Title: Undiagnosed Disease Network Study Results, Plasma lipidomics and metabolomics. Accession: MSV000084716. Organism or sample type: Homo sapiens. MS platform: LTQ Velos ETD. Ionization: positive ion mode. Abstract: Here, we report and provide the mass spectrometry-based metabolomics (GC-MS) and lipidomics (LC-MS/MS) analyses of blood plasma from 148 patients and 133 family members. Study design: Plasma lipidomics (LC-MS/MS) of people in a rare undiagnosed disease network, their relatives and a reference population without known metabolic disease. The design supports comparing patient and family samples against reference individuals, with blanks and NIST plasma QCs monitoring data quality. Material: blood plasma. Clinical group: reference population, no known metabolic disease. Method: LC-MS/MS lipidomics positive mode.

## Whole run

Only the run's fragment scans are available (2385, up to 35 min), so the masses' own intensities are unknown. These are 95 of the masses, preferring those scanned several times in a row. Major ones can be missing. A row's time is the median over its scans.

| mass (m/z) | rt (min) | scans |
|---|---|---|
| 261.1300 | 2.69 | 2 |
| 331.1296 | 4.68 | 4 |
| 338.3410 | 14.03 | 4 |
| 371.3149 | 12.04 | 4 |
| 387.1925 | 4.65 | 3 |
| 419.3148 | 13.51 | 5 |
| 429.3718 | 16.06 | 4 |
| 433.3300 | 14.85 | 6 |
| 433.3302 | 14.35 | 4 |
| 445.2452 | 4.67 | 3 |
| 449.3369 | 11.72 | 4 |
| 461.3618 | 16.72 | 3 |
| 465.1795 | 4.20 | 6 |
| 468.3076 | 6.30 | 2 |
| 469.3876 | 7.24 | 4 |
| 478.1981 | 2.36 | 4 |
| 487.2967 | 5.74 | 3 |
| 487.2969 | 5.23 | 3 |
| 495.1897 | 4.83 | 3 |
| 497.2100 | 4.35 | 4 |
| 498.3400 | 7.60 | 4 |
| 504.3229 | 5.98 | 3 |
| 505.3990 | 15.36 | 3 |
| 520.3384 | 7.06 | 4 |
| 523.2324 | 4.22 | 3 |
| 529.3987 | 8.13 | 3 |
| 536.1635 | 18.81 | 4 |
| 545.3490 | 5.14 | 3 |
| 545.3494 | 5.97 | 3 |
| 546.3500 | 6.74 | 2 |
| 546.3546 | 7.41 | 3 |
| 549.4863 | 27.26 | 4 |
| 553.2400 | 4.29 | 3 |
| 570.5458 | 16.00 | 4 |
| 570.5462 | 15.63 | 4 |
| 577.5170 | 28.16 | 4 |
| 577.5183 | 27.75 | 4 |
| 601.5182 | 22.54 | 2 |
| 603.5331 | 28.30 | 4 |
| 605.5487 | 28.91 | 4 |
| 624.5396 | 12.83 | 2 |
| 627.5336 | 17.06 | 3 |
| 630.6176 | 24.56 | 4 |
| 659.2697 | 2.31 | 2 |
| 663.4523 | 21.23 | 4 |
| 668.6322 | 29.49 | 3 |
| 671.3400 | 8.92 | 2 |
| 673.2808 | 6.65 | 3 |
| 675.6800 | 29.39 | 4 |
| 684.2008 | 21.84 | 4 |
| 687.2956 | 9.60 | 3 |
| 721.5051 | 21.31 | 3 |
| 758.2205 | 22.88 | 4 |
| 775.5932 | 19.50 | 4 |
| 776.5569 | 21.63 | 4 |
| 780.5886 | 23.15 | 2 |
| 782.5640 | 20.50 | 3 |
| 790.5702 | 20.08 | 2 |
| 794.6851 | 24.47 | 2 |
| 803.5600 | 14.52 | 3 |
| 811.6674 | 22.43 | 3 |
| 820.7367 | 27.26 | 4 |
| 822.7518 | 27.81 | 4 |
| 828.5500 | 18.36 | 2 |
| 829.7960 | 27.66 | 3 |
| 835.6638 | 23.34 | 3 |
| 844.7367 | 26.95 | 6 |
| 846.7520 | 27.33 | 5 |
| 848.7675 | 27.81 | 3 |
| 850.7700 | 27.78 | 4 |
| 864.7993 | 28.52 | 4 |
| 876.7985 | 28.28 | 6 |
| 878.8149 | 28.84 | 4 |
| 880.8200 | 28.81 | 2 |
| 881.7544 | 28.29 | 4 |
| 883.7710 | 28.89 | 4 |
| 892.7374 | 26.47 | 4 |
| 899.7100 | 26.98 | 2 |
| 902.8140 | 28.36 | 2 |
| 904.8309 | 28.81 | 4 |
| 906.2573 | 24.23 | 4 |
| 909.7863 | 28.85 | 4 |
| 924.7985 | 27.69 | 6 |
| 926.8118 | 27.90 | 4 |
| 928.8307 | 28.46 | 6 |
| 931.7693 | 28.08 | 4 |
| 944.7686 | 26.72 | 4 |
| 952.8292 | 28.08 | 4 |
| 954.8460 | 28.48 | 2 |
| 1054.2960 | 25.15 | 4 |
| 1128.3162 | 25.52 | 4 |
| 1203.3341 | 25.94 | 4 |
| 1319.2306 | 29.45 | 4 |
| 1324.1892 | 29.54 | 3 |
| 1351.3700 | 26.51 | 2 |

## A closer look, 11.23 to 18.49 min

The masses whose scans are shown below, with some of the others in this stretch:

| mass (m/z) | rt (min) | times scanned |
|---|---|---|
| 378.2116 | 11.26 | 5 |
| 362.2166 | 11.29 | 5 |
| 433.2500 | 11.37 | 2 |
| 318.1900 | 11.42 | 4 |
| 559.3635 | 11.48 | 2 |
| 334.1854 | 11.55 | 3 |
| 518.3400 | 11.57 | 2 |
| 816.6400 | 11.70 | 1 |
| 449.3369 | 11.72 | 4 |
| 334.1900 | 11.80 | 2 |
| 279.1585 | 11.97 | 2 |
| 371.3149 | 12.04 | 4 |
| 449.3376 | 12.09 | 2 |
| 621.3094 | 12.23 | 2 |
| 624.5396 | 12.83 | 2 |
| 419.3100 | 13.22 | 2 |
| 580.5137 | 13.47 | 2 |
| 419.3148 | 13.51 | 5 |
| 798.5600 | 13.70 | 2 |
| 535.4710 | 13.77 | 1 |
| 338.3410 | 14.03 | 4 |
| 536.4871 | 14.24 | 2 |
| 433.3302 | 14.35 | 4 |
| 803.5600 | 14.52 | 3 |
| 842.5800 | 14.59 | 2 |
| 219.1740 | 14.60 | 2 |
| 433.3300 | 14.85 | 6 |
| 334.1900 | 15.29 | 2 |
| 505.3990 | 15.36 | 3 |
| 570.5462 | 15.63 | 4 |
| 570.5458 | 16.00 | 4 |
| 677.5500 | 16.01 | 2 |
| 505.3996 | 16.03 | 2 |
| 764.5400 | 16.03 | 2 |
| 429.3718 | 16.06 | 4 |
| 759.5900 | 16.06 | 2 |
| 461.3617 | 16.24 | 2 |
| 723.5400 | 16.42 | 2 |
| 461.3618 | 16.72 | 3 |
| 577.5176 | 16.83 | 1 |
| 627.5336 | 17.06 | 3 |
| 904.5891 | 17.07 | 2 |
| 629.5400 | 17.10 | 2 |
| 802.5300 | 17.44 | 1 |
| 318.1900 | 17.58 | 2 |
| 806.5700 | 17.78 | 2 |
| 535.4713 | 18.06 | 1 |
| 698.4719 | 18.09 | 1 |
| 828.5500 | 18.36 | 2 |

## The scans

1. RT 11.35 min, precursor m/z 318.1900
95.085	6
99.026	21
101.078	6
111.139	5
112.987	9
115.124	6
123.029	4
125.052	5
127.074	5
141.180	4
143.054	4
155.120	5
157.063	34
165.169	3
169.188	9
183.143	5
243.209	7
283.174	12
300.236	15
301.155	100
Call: Ion formula C15H28NO6+; adduct and structure open. A better scan would help confirm this. Some main peaks are unassigned, so the spectrum may be mixed.

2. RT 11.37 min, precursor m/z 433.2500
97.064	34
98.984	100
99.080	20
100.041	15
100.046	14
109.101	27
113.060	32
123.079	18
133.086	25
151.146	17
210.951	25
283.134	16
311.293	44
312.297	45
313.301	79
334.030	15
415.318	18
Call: Fragments with one fitting formula: 133.086 C6H13O3+, 113.060 C6H9O2+, 109.101 C8H13+, 99.080 C6H11O+. No confident formula. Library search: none.

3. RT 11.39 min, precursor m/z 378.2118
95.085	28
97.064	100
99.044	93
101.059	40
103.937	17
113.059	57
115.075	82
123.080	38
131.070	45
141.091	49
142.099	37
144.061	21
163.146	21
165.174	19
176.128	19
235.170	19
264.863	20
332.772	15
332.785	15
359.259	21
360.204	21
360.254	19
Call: Best ion formula, uncertain: C17H32NO8+. The call may need more than this one scan. Confidence 0.65.
Assigned peaks: 95.085: C7H11+ | 97.064: C6H9O+ | 99.044: C5H7O2+ | 101.059: C5H9O2+ | 113.059: C6H9O2+ | 115.075: C6H11O2+ | 123.080: C8H11O+ | 131.070: C6H11O3+ | 141.091: C8H13O2+ | 176.128: C8H18NO3+ | 235.170: C15H23O2+

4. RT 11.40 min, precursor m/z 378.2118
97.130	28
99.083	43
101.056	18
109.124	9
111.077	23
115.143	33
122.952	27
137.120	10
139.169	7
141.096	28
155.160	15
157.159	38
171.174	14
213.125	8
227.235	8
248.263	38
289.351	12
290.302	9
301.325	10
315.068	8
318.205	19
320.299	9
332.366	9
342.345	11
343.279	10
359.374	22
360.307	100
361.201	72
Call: Fragments with one fitting formula: 171.174 C11H23O+, 157.159 C10H21O+. No confident formula. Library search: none.

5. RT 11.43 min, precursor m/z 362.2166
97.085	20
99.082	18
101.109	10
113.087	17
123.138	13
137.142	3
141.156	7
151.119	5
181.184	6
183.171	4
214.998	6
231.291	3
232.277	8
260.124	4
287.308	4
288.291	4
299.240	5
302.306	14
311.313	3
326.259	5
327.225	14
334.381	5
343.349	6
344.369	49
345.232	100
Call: Ion formula C17H32NO7+; adduct and structure open. A better scan would help confirm this.

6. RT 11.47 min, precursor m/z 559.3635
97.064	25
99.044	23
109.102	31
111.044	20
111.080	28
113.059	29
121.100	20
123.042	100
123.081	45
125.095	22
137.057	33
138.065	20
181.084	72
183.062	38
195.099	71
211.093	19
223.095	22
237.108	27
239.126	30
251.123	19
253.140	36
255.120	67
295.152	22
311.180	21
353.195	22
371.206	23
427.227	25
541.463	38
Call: Fragments with one fitting formula: 123.081 C8H11O+, 121.100 C9H13+, 111.044 C6H7O2+, 109.102 C8H13+, 99.044 C5H7O2+. No confident formula. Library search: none.

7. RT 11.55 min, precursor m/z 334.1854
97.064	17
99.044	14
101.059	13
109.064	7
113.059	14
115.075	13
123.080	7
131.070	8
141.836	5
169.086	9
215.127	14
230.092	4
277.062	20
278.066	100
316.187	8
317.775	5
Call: Best ion formula, uncertain: C15H28NO7+. The call may need more than this one scan.

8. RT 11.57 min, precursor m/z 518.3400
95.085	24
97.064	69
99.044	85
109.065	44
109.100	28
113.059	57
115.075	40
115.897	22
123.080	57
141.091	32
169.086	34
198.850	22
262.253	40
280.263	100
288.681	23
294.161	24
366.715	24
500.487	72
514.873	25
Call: Fragments with one fitting formula: 169.086 C9H13O3+, 141.091 C8H13O2+, 109.100 C8H13+, 109.065 C7H9O+, 95.085 C7H11+. No confident formula. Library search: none.

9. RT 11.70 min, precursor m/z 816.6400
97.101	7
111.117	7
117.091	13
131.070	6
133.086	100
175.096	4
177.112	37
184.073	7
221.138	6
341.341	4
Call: C42H90NO13+; most likely C42H86O13 as [M+NH4]+. No structure assigned. Confidence 0.93. Likely class: Organooxygen compounds.
Possible structures for C42H86O13 [M+NH4]+ (probability): CCCCCCCCCCCCCCCCCCOCCOCCOCCOCCOCCOCCOCCOCCOCCOCCOCCOCCO (49%) | none of these (51%)
Assigned peaks: 97.101: C7H13+ | 111.117: C8H15+ | 117.091: C6H13O2+ | 131.070: C6H11O3+ | 133.086: C6H13O3+ | 175.096: C8H15O4+ | 177.112: C8H17O4+ | 221.138: C10H21O5+ | 341.341: C22H45O2+

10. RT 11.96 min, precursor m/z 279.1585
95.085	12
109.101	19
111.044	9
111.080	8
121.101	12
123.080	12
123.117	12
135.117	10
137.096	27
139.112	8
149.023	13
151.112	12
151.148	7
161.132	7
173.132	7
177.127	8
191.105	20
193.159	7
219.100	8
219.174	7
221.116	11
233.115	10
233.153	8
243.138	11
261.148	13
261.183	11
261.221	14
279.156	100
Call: Ion formula C16H23O4+; adduct and structure open. Confidence 1.00.
Assigned peaks: 95.085: C7H11+ | 109.101: C8H13+ | 111.044: C6H7O2+ | 111.080: C7H11O+ | 121.101: C9H13+ | 123.080: C8H11O+ | 123.117: C9H15+ | 135.117: C10H15+ | 137.096: C9H13O+ | 139.112: C9H15O+ | 149.023: C8H5O3+ | 151.112: C10H15O+ | 151.148: C11H19+ | 161.132: C12H17+ | 173.132: C13H17+ | 177.127: C12H17O+ | 193.159: C13H21O+ (loss of C3H2O3) | 219.100: C13H15O3+ (loss of C3H8O) | 233.153: C15H21O2+ (loss of CH2O2) | 243.138: C16H19O2+ (loss of 2 H2O) | 261.148: C16H21O3+ (loss of H2O) | 279.156: C16H23O4+ (precursor)

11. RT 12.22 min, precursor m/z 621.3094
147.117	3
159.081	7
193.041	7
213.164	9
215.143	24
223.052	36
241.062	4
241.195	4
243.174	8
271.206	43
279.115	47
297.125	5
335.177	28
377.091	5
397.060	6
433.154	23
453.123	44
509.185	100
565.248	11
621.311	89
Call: C33H51O7P2+; most likely C33H50O7P2 as [M+H]+. No structure assigned. Confidence 0.96. Likely class: Benzene and substituted derivatives.
Assigned peaks: 159.081: C11H11O+ | 213.164: C16H21+ | 215.143: C15H19O+ | 223.052: C11H12O3P+ | 243.174: C17H23O+ | 271.206: C19H27O+ | 279.115: C15H20O3P+ | 297.125: C15H22O4P+ | 335.177: C19H28O3P+ | 377.091: C15H23O7P2+ | 397.060: C17H19O7P2+ | 433.154: C19H31O7P2+ | 453.123: C21H27O7P2+ | 509.185: C25H35O7P2+ | 565.248: C29H43O7P2+ (loss of C4H8) | 621.311: C33H51O7P2+ (precursor)

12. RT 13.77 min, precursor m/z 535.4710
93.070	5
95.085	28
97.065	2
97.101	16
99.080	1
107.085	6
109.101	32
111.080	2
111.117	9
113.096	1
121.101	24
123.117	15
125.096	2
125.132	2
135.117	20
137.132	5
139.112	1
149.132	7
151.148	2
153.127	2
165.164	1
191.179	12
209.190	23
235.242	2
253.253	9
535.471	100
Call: Ion formula C34H63O4+; adduct and structure open. Confidence 0.95. Likely class: Glycerolipids.
Assigned peaks: 93.070: C7H9+ | 95.085: C7H11+ | 97.065: C6H9O+ | 97.101: C7H13+ | 99.080: C6H11O+ | 107.085: C8H11+ | 109.101: C8H13+ | 111.080: C7H11O+ | 111.117: C8H15+ | 121.101: C9H13+ | 123.117: C9H15+ | 125.096: C8H13O+ | 125.132: C9H17+ | 135.117: C10H15+ | 137.132: C10H17+ | 139.112: C9H15O+ | 149.132: C11H17+ | 151.148: C11H19+ | 153.127: C10H17O+ | 165.164: C12H21+ | 191.179: C14H23+ | 209.190: C14H25O+ | 235.242: C17H31+ | 253.253: C17H33O+ | 535.471: C34H63O4+ (precursor)

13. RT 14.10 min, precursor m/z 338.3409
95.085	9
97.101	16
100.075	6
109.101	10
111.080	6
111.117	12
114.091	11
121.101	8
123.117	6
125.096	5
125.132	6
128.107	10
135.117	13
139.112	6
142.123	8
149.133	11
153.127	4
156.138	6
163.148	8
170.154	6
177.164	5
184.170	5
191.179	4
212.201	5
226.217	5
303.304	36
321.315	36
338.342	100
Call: [M+H]+ of FA 22:1 amide, C22H43NO; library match, given at the level the spectrum supports. Belongs to fatty acid amide.
Assigned peaks: 97.101: C7H13+ | 109.101: C8H13+ | 111.117: C8H15+ | 114.091: C6H12NO+ | 121.101: C9H13+ | 123.117: C9H15+ | 125.132: C9H17+ | 128.107: C7H14NO+ | 135.117: C10H15+ | 139.112: C9H15O+ | 142.123: C8H16NO+ | 149.133: C11H17+ | 153.127: C10H17O+ | 156.138: C9H18NO+ | 163.148: C12H19+ | 170.154: C10H20NO+ | 177.164: C13H21+ | 184.170: C11H22NO+ | 212.201: C13H26NO+ | 226.217: C14H28NO+ | 303.304: C22H39+ (loss of H2O + NH3) | 321.315: C22H41O+ (loss of NH3) | 338.342: C22H44NO+ (precursor)

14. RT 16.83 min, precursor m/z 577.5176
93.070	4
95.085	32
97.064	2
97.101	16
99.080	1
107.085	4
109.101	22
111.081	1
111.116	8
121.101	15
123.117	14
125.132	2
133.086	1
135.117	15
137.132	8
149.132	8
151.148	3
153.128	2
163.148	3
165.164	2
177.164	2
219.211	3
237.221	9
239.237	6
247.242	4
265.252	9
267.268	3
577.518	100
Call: Ion formula C37H69O4+; adduct and structure open. Confidence 1.00. Likely class: Glycerolipids.
Assigned peaks: 93.070: C7H9+ | 95.085: C7H11+ | 97.064: C6H9O+ | 97.101: C7H13+ | 107.085: C8H11+ | 109.101: C8H13+ | 111.116: C8H15+ | 121.101: C9H13+ | 123.117: C9H15+ | 125.132: C9H17+ | 135.117: C10H15+ | 137.132: C10H17+ | 149.132: C11H17+ | 151.148: C11H19+ | 153.128: C10H17O+ | 163.148: C12H19+ | 165.164: C12H21+ | 177.164: C13H21+ | 219.211: C16H27+ | 237.221: C16H29O+ | 239.237: C16H31O+ | 247.242: C18H31+ | 265.252: C18H33O+ | 267.268: C18H35O+ | 577.518: C37H69O4+ (precursor)

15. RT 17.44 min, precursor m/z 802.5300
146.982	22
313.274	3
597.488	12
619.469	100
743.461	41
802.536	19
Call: C44H78NNaO8P+; most likely C44H78NO8P as [M+Na]+. No structure assigned. Confidence 0.99. Likely class: Glycerophospholipids.
Assigned peaks: 146.982: C2H5NaO4P+ | 597.488: C39H65O4+ | 743.461: C41H69NaO8P+ (loss of C3H9N) | 802.536: C44H78NNaO8P+ (precursor)

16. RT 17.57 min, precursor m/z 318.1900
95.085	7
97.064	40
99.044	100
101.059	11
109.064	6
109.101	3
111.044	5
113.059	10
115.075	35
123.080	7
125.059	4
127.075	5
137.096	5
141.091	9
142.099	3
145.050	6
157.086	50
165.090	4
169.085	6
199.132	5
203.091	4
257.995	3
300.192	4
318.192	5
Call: C15H28NO6+; most likely C15H24O6 as [M+NH4]+. No structure assigned. Confidence 0.93.
Assigned peaks: 95.085: C7H11+ | 97.064: C6H9O+ | 99.044: C5H7O2+ | 101.059: C5H9O2+ | 109.064: C7H9O+ | 111.044: C6H7O2+ | 113.059: C6H9O2+ | 115.075: C6H11O2+ | 123.080: C8H11O+ | 125.059: C7H9O2+ | 127.075: C7H11O2+ | 137.096: C9H13O+ | 141.091: C8H13O2+ | 145.050: C6H9O4+ | 157.086: C8H13O3+ | 169.085: C9H13O3+ | 199.132: C11H19O3+ | 203.091: C9H15O5+ | 318.192: C15H28NO6+ (precursor)

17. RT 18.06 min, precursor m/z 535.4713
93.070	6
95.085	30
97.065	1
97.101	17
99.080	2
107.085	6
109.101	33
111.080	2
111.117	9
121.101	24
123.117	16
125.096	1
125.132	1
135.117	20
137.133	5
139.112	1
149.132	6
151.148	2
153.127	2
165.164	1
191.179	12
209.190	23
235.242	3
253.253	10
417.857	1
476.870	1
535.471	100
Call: Ion formula C34H63O4+; adduct and structure open. Confidence 0.95. Likely class: Glycerolipids.
Assigned peaks: 93.070: C7H9+ | 95.085: C7H11+ | 97.101: C7H13+ | 99.080: C6H11O+ | 107.085: C8H11+ | 109.101: C8H13+ | 111.080: C7H11O+ | 111.117: C8H15+ | 121.101: C9H13+ | 123.117: C9H15+ | 125.132: C9H17+ | 135.117: C10H15+ | 137.133: C10H17+ | 139.112: C9H15O+ | 149.132: C11H17+ | 151.148: C11H19+ | 153.127: C10H17O+ | 191.179: C14H23+ | 209.190: C14H25O+ | 235.242: C17H31+ | 253.253: C17H33O+ | 535.471: C34H63O4+ (precursor)

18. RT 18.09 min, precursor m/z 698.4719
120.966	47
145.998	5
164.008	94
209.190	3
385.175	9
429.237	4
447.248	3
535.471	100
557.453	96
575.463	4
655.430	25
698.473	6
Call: C36H70NNaO8P+; most likely C36H70NO8P as [M+Na]+. No structure assigned. Confidence 0.99. Likely class: Glycerophospholipids.
Assigned peaks: 145.998: C2H6NNaO3P+ | 164.008: C2H8NNaO4P+ | 385.175: C17H31NaO6P+ | 429.237: C20H39NaO6P+ | 557.453: C34H62NaO4+ | 655.430: C34H65NaO8P+ (loss of C2H5N) | 698.473: C36H70NNaO8P+ (precursor)

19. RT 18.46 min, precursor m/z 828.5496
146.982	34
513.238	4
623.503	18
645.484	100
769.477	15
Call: C46H80NNaO8P+; most likely C46H80NO8P as [M+Na]+. No structure assigned. Confidence 0.98. Likely class: Glycerophospholipids.
Assigned peaks: 146.982: C2H5NaO4P+ | 769.477: C43H71NaO8P+ (loss of C3H9N)

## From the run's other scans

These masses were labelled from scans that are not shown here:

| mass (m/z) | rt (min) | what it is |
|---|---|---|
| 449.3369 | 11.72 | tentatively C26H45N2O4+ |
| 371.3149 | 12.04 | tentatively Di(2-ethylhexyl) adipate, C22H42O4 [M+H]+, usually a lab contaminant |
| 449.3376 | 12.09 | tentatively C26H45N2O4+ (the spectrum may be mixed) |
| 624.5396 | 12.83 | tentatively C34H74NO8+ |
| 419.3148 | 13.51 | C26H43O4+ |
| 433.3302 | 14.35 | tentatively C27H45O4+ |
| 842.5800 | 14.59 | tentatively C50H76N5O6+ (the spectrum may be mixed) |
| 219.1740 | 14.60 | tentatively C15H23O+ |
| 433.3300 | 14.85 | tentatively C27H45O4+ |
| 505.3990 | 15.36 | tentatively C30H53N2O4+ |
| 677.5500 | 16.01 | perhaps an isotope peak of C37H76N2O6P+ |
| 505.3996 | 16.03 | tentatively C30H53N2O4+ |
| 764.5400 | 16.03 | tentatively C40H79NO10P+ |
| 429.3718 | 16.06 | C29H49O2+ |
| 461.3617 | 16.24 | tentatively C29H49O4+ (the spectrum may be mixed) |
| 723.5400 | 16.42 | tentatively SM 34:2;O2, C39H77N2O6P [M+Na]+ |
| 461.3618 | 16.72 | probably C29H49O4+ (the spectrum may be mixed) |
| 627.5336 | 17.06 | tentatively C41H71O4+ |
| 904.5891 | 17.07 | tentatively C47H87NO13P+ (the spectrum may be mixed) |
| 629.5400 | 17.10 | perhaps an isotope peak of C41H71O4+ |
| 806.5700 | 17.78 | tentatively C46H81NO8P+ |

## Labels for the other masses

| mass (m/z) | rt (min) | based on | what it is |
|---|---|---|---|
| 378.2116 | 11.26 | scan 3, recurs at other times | tentatively C17H32NO8+ (perhaps background, or a peak's tail) |
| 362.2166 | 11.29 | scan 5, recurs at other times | probably C17H32NO7+ (perhaps background, or a peak's tail) |
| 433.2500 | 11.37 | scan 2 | not assigned |
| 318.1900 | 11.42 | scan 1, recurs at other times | probably C15H28NO6+ (the spectrum may be mixed) (perhaps background, or a peak's tail) |
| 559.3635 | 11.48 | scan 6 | not assigned |
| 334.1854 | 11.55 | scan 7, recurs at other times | tentatively C15H28NO7+ (perhaps background, or a peak's tail) |
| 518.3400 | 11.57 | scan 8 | not assigned |
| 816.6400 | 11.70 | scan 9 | probably C42H86O13 [M+NH4]+ |
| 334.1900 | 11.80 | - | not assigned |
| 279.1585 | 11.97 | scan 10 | C16H23O4+ |
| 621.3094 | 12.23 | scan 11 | probably C33H50O7P2 [M+H]+ |
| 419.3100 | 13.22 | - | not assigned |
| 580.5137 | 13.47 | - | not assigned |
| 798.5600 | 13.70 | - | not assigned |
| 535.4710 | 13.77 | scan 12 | C34H63O4+ |
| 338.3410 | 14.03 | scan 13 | putatively FA 22:1 amide, C22H43NO [M+H]+, usually a lab contaminant |
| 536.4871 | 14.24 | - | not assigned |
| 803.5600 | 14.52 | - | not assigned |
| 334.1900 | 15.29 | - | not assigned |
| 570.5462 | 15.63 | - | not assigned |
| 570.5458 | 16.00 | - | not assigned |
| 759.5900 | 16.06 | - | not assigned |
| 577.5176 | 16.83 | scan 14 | C37H69O4+ |
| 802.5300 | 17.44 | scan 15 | probably C44H78NO8P [M+Na]+ |
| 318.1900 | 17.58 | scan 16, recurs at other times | probably C15H24O6 [M+NH4]+ (perhaps background, or a peak's tail) |
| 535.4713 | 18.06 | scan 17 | C34H63O4+ |
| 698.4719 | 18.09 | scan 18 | probably C36H70NO8P [M+Na]+ |
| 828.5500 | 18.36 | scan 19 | probably C46H80NO8P [M+Na]+ |